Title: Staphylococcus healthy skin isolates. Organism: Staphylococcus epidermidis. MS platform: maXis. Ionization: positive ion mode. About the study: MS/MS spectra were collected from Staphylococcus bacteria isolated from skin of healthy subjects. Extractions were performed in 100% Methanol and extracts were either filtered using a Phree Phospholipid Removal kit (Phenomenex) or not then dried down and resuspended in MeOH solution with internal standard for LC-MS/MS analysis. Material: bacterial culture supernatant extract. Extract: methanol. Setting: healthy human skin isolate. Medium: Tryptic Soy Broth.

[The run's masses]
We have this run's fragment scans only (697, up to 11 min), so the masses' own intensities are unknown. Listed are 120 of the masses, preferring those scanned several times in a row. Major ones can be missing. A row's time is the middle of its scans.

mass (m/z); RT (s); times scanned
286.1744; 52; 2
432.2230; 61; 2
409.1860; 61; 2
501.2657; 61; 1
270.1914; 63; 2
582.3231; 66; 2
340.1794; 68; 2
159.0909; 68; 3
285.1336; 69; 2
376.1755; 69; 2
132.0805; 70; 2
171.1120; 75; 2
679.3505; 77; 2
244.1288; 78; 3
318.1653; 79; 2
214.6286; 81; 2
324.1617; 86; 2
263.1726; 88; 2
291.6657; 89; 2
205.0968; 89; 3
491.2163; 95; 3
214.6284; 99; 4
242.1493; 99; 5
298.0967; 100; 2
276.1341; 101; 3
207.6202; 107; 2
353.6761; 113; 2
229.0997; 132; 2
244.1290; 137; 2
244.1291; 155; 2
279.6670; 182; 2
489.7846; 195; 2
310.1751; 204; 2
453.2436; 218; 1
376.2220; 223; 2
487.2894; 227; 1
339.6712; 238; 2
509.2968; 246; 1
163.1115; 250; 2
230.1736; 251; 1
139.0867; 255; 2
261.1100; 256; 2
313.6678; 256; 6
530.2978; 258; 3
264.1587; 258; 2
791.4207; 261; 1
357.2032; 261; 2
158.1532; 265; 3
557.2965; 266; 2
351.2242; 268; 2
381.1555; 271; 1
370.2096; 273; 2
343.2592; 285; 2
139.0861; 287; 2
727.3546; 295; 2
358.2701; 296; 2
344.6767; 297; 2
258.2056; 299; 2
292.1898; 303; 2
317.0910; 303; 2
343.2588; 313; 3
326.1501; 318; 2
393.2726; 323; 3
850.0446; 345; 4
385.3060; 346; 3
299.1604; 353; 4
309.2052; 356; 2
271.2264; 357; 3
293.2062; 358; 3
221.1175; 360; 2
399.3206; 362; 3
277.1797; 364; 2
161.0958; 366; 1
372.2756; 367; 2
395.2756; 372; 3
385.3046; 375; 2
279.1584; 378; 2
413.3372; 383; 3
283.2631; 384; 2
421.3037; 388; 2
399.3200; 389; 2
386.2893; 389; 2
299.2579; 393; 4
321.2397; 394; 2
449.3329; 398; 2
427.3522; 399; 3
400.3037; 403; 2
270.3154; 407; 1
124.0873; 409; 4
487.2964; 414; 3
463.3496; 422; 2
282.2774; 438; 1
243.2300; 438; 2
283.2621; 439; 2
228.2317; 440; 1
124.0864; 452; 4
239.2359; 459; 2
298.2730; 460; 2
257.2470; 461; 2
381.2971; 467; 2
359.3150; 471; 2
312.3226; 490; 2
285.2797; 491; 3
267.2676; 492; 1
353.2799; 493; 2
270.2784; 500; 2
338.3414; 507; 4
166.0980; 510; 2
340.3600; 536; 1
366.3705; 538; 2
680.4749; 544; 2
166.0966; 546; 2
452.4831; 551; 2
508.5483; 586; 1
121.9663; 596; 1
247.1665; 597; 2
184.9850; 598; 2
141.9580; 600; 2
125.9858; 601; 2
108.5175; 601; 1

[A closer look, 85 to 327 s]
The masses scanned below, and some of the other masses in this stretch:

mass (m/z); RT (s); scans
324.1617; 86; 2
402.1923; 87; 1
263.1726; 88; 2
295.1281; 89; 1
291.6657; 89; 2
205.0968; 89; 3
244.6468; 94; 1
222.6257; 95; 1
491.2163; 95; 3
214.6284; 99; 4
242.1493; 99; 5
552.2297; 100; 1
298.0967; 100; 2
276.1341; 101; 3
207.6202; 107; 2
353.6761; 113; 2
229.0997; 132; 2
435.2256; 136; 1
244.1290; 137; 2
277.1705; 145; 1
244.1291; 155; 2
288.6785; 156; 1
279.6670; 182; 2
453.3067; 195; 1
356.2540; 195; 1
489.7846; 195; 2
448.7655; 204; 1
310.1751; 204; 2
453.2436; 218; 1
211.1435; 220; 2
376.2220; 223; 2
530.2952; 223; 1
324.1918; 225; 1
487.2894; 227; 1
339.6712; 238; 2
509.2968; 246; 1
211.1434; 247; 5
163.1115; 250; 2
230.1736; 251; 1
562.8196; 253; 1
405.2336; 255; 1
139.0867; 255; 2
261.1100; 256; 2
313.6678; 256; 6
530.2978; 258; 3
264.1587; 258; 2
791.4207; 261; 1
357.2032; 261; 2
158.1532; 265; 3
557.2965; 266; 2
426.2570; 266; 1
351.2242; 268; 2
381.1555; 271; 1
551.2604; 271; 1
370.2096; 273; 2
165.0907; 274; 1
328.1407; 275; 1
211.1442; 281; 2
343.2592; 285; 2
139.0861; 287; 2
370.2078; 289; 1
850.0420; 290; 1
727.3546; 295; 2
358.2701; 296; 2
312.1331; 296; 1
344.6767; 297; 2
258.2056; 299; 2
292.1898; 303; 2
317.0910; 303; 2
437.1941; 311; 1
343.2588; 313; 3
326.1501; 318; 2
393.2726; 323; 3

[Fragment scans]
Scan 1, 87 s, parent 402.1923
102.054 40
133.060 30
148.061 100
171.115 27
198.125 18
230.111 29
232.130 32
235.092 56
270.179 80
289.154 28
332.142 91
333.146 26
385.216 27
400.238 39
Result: By mass alone: 102.054 C4H8NO2+.

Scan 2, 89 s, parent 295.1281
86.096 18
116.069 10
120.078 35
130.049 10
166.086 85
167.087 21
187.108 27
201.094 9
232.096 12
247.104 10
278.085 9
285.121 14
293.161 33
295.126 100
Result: [M+H]+ of C14H18N2O5; best candidate, uncertain: Glutamylphenylalanine, NC(CCC(=O)NC(Cc1ccccc1)C(=O)O)C(=O)O. Confidence 0.58. Likely class: Carboxylic acids and derivatives.
Annotated peaks:
- 86.096 = C5H12N+
- 116.069 = C5H10NO2+ loss of C9H9NO3
- 130.049 = C5H8NO3+ loss of C9H11NO2
- 166.086 = C9H12NO2+ loss of C5H7NO3
- 187.108 = C8H15N2O3+ loss of C6H4O2
- 232.096 = C13H14NO3+ loss of CH5NO2
- 247.104 = C13H15N2O3+ loss of CH4O2
- 295.126 = C14H19N2O5+ (precursor)
Chance of each structure for C14H18N2O5 [M+H]+:
- Glutamylphenylalanine, NC(CCC(=O)NC(Cc1ccccc1)C(=O)O)C(=O)O, p=0.58
- CC(=O)NC(CO)C(=O)NC(Cc1ccccc1)C(=O)O, p=0.07
- not listed, p=0.35

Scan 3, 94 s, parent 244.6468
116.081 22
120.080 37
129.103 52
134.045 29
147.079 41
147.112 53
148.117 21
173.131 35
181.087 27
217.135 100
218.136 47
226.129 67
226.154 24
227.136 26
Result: No confident match or formula.

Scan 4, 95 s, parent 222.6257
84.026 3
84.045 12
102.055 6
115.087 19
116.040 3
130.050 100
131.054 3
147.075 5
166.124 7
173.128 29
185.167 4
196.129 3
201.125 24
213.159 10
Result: No annotation.

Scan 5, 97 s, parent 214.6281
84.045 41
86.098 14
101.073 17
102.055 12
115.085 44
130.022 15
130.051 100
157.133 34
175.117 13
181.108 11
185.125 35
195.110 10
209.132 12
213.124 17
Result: Unknown.

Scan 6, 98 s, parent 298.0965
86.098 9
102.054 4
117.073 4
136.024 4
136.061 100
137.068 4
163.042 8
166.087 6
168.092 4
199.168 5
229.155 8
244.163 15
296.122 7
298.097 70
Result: [M+H]+ of C11H15N5O3S; best candidate, uncertain: 5'-methylthioadenosine, CSCC1OC(n2cnc3c(N)ncnc32)C(O)C1O. Confidence 0.58. Likely class: 5'-deoxyribonucleosides.
Annotated peaks:
- 136.061 = C5H6N5+ loss of C6H10O3S
- 163.042 = C6H11O3S+ loss of C5H5N5
- 298.097 = C11H16N5O3S+ (precursor)
Chance of each structure for C11H15N5O3S [M+H]+:
- 5'-methylthioadenosine, CSCC1OC(n2cnc3c(N)ncnc32)C(O)C1O, p=0.58
- CSC1C(O)C(CO)OC1n1cnc2c(N)ncnc21, p=0.09
- CC1(n2cnc3c(N)ncnc32)OC(CO)C(O)C1S, p=0.03
- not listed, p=0.30

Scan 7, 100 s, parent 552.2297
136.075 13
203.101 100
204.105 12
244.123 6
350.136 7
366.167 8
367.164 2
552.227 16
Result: Tentatively CC(NC(=O)C(N)CC(=O)O)C(=O)NC(Cc1ccc(O)cc1)C(=O)N1CCCC1C(=O)NC(CO)C(=O)O or a related isomer (C24H33N5O10, [M+H]+). Confidence 0.53. Likely class: Polypeptides.
Annotated peaks:
- 136.075 = C8H10NO+
- 203.101 = C8H15N2O4+
- 244.123 = C5H18N5O6+
- 552.227 = C24H34N5O10+ (precursor)

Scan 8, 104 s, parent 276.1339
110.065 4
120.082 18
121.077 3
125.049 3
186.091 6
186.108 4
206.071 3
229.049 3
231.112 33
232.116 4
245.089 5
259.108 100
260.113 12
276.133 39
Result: Tentatively Cyclo(S-Phe-S-Gln), NC(=O)CCC1NC(=O)C(Cc2ccccc2)NC1=O or a related isomer (C14H17N3O3, [M+H]+). Confidence 0.61. Likely class: Carboxylic acids and derivatives.
Annotated peaks:
- 120.082 = C8H10N+ loss of C6H8N2O3
- 186.091 = C12H12NO+ loss of C2H6N2O2
- 231.112 = C13H15N2O2+ loss of CH3NO
- 245.089 = C13H13N2O3+ loss of CH5N
- 259.108 = C14H15N2O3+ loss of NH3
- 276.133 = C14H18N3O3+ (precursor)

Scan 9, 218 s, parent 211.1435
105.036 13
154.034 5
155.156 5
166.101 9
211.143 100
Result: The ion is C11H19N2O2+. This scan alone may not settle the call.

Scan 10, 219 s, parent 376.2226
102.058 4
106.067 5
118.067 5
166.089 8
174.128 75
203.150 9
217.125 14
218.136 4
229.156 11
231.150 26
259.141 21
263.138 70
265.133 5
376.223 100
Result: Best ion formula, uncertain: C20H30N3O4+. Confidence 0.86. Likely class: Carboxylic acids and derivatives. This scan alone may not settle the call.
Annotated peaks:
- 174.128 = C12H16N+
- 218.136 = C10H20NO4+ loss of C10H10N2
- 231.150 = C14H19N2O+ loss of C6H11NO3
- 259.141 = C15H19N2O2+ loss of C5H11NO2
- 263.138 = C14H19N2O3+ loss of C6H11NO
- 265.133 = C17H17N2O+
- 376.223 = C20H30N3O4+ (precursor)

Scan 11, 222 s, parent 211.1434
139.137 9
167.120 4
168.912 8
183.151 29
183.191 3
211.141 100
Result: Best ion formula, uncertain: C11H19N2O2+.

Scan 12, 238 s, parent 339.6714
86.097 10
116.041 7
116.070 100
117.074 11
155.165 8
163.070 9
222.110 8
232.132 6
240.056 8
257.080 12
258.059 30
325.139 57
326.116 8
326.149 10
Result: By mass alone: 116.070 C5H10NO2+, 86.097 C5H12N+.

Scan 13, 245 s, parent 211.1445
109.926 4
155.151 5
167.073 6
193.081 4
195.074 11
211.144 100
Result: Best ion formula, uncertain: C11H19N2O2+. This scan alone may not settle the call.

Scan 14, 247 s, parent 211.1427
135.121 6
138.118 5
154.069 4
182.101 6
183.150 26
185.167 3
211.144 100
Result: Best ion formula, uncertain: C11H19N2O2+. Confidence 0.66. Likely class: Carboxylic acids and derivatives.
Annotated peaks:
- 183.150 = C10H19N2O+ loss of CO
- 211.144 = C11H19N2O2+ (precursor)
Chance of each structure for C11H18N2O2 [M+H]+:
- Cyclo(proline-leucine), CC(C)CC1NC(=O)C2CCCN2C1=O, p=0.30
- not listed, p=0.70

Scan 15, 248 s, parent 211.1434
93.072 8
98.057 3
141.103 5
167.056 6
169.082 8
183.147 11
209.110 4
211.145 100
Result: Likely formula C11H18N2O2 ([M+H]+, ion C11H19N2O2+).

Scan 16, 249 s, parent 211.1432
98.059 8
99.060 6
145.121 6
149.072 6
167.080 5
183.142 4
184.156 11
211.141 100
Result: Likely formula C11H18N2O2 ([M+H]+, ion C11H19N2O2+). This scan alone may not settle the call. Confidence 0.80.
Annotated peaks:
- 98.059 = C5H8NO+ loss of C6H11NO
- 145.121 = C8H17O2+ loss of C3H2N2
- 149.072 = C8H9N2O+
- 167.080 = C8H11N2O2+ loss of C3H8
- 211.141 = C11H19N2O2+ (precursor)
Chance of each structure for C11H18N2O2 [M+H]+:
- Cyclo(proline-leucine), CC(C)CC1NC(=O)C2CCCN2C1=O, p=0.15
- not listed, p=0.85

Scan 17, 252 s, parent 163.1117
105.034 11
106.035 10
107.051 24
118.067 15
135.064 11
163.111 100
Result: Best ion formula, uncertain: C11H15O+. This scan alone may not settle the call.

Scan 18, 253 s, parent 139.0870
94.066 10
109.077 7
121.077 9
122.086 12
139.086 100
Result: Likely formula C7H10N2O ([M+H]+, ion C7H11N2O+). Confidence 0.89.
Annotated peaks:
- 94.066 = C6H8N+ loss of CH3NO
- 109.077 = C6H9N2+ loss of CH2O
- 121.077 = C7H9N2+ loss of H2O
- 139.086 = C7H11N2O+ (precursor)
Chance of each structure for C7H10N2O [M+H]+:
- ProPAM, CN1C=CCC=C1C=NO, p=0.14
- 2-amino-1-pyridin-3-ylethanol, NCC(O)c1cccnc1, p=0.05
- not listed, p=0.81

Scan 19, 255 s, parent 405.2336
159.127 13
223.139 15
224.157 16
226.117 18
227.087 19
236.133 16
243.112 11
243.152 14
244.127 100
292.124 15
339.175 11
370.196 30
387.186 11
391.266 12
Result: Losses from the precursor: H2O + NH3 to 370.196.

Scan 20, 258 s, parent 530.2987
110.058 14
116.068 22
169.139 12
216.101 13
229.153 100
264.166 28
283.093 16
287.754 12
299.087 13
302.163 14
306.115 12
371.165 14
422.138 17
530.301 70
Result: By mass alone: 116.068 C5H10NO2+. Candidate ion formulas, none certain: C32H40N3O4+, score 0.14.

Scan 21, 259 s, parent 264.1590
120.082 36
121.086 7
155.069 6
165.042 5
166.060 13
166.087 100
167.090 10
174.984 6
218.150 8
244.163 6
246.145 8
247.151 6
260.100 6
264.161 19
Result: [M+H]+ of C15H21NO3; best candidate, uncertain: Phe-C6:0, CCCCCC(=O)NC(Cc1ccccc1)C(=O)O. Confidence 0.52. Likely class: Carboxylic acids and derivatives.
Annotated peaks:
- 120.082 = C8H10N+ loss of C7H12O3
- 155.069 = C8H11O3+ loss of C7H11N
- 166.087 = C9H12NO2+ loss of C6H10O
- 246.145 = C15H20NO2+ loss of H2O
- 264.161 = C15H22NO3+ (precursor)
Chance of each structure for C15H21NO3 [M+H]+:
- Phe-C6:0, CCCCCC(=O)NC(Cc1ccccc1)C(=O)O, p=0.52
- 2-(4-methylpentanoylamino)-3-phenylpropanoic acid, CC(C)CCC(=O)NC(Cc1ccccc1)C(=O)O, p=0.17
- not listed, p=0.31

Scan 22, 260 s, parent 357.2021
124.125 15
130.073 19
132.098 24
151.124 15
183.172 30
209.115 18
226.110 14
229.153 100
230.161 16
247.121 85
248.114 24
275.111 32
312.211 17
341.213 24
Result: By mass alone: 151.124 C9H15N2+. Candidate ion formulas, none certain: C17H29N2O6+, score 0.08.

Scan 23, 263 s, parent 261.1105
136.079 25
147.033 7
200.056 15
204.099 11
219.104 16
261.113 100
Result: Best ion formula, uncertain: C15H17O4+. This scan alone may not settle the call.

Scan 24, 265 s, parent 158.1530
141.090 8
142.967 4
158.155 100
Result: The ion is C9H20NO+. This scan alone may not settle the call.

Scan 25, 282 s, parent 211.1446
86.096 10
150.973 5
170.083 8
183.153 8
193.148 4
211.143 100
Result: Best ion formula, uncertain: C11H19N2O2+.

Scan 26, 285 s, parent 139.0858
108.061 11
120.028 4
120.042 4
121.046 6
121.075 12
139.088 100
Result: Likely formula C7H10N2O ([M+H]+, ion C7H11N2O+).

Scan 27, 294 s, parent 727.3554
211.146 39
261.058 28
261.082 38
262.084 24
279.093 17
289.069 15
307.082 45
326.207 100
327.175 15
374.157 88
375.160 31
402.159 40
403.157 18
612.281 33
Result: Unknown.

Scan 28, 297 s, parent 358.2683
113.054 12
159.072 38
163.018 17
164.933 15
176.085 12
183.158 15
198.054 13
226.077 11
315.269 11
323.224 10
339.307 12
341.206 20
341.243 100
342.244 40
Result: Best ion formula, uncertain: C18H36N3O4+. This scan alone may not settle the call. Much of the strong signal is not assigned to this ion.

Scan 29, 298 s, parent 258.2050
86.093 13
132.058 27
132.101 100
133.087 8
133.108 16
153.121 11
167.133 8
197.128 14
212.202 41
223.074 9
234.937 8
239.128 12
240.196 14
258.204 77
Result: Likely formula C14H27NO3 ([M+H]+, ion C14H28NO3+). Confidence 0.82. Likely class: Carboxylic acids and derivatives.
Annotated peaks:
- 132.101 = C6H14NO2+ loss of C8H14O
- 212.202 = C13H26NO+ loss of CH2O2
- 240.196 = C14H26NO2+ loss of H2O
- 258.204 = C14H28NO3+ (precursor)

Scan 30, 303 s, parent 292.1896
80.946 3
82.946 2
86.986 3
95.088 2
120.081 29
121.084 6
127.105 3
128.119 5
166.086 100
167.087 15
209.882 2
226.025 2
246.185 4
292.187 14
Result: [M+H]+ of C17H25NO3; best candidate, uncertain: Phe-C8:0, CCCCCCCC(=O)NC(Cc1ccccc1)C(=O)O. Confidence 0.53. Likely class: Carboxylic acids and derivatives.
Annotated peaks:
- 120.081 = C8H10N+ loss of C9H16O3
- 166.086 = C9H12NO2+ loss of C8H14O
- 292.187 = C17H26NO3+ (precursor)
Chance of each structure for C17H25NO3 [M+H]+:
- Phe-C8:0, CCCCCCCC(=O)NC(Cc1ccccc1)C(=O)O, p=0.53
- not listed, p=0.47

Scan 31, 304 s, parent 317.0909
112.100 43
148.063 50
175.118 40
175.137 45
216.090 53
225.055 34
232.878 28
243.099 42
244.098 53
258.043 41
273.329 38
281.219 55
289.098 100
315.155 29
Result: The ion is C19H13N2O3+. This scan alone may not settle the call.

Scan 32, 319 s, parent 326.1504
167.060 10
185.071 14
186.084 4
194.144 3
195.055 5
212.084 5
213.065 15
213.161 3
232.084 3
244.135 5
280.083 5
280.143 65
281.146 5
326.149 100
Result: Best ion formula, uncertain: C18H20N3O3+. Confidence 0.57.
Annotated peaks:
- 167.060 = C11H7N2+ loss of C7H13NO3
- 185.071 = C11H9N2O+ loss of C7H11NO2
- 186.084 = C7H12N3O3+ loss of C11H8
- 195.055 = C12H7N2O+ loss of C6H13NO2
- 213.065 = C12H9N2O2+ loss of C6H11NO
- 280.143 = C17H18N3O+ loss of CH2O2
- 326.149 = C18H20N3O3+ (precursor)

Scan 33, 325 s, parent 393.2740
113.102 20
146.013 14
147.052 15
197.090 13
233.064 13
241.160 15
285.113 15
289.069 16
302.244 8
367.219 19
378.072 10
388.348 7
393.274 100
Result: The ion is C20H38N2NaO4+. Another ion of the same compound would help confirm this.

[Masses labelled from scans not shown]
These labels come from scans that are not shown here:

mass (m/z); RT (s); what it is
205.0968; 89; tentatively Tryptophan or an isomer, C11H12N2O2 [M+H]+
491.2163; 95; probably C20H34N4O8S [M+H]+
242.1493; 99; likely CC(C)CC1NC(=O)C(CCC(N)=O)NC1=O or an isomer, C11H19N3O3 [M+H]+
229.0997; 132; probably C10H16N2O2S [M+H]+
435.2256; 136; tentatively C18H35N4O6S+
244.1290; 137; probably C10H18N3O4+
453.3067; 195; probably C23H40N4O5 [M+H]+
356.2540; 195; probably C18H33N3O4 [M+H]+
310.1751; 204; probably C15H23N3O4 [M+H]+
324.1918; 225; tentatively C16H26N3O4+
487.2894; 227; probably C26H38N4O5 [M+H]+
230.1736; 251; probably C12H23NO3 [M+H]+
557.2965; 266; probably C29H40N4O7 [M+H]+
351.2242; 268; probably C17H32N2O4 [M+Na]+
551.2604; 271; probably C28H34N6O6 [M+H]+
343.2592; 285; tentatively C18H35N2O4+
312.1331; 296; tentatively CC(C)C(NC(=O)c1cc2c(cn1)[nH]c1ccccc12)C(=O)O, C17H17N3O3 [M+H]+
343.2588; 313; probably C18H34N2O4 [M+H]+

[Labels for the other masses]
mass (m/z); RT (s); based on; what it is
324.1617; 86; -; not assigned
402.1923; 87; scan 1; not assigned
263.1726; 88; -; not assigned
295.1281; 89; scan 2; tentatively Glutamylphenylalanine, C14H18N2O5 [M+H]+
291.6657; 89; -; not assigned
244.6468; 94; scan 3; not assigned
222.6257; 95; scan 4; not assigned
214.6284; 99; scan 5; not assigned
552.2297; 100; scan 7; tentatively CC(NC(=O)C(N)CC(=O)O)C(=O)NC(Cc1ccc(O)cc1)C(=O)N1CCCC1C(=O)NC(CO)C(=O)O or an isomer, C24H33N5O10 [M+H]+
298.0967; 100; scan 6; tentatively 5'-methylthioadenosine, C11H15N5O3S [M+H]+
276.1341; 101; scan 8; tentatively Cyclo(S-Phe-S-Gln) or an isomer, C14H17N3O3 [M+H]+
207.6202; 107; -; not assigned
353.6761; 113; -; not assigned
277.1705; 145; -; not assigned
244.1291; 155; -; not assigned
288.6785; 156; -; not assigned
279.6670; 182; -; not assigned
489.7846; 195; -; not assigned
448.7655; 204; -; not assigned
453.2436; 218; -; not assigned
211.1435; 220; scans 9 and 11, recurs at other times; probably C11H19N2O2+ (perhaps background, or a peak's tail)
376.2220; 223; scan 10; tentatively C20H30N3O4+
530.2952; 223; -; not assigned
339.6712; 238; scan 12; not assigned
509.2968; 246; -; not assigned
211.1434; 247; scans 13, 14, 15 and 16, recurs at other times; probably C11H18N2O2 [M+H]+ (perhaps background, or a peak's tail)
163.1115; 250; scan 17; tentatively C11H15O+
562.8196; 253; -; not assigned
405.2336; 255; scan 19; not assigned
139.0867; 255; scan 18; probably C7H10N2O [M+H]+
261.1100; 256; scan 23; tentatively C15H17O4+
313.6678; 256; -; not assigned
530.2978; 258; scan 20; not assigned
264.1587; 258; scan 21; tentatively Phe-C6:0, C15H21NO3 [M+H]+
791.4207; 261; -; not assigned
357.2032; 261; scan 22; not assigned
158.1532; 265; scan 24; probably C9H20NO+
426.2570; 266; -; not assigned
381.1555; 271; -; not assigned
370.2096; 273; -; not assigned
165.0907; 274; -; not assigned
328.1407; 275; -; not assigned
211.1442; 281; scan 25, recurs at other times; tentatively C11H19N2O2+ (perhaps background, or a peak's tail)
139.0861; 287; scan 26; probably C7H10N2O [M+H]+
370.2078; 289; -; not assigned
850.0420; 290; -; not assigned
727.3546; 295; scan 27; not assigned
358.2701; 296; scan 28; tentatively C18H36N3O4+ (the spectrum may be mixed)
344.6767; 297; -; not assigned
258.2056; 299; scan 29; probably C14H27NO3 [M+H]+
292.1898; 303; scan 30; tentatively Phe-C8:0, C17H25NO3 [M+H]+
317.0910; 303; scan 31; probably C19H13N2O3+
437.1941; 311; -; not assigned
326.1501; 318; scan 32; tentatively C18H20N3O3+
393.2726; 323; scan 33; probably C20H38N2NaO4+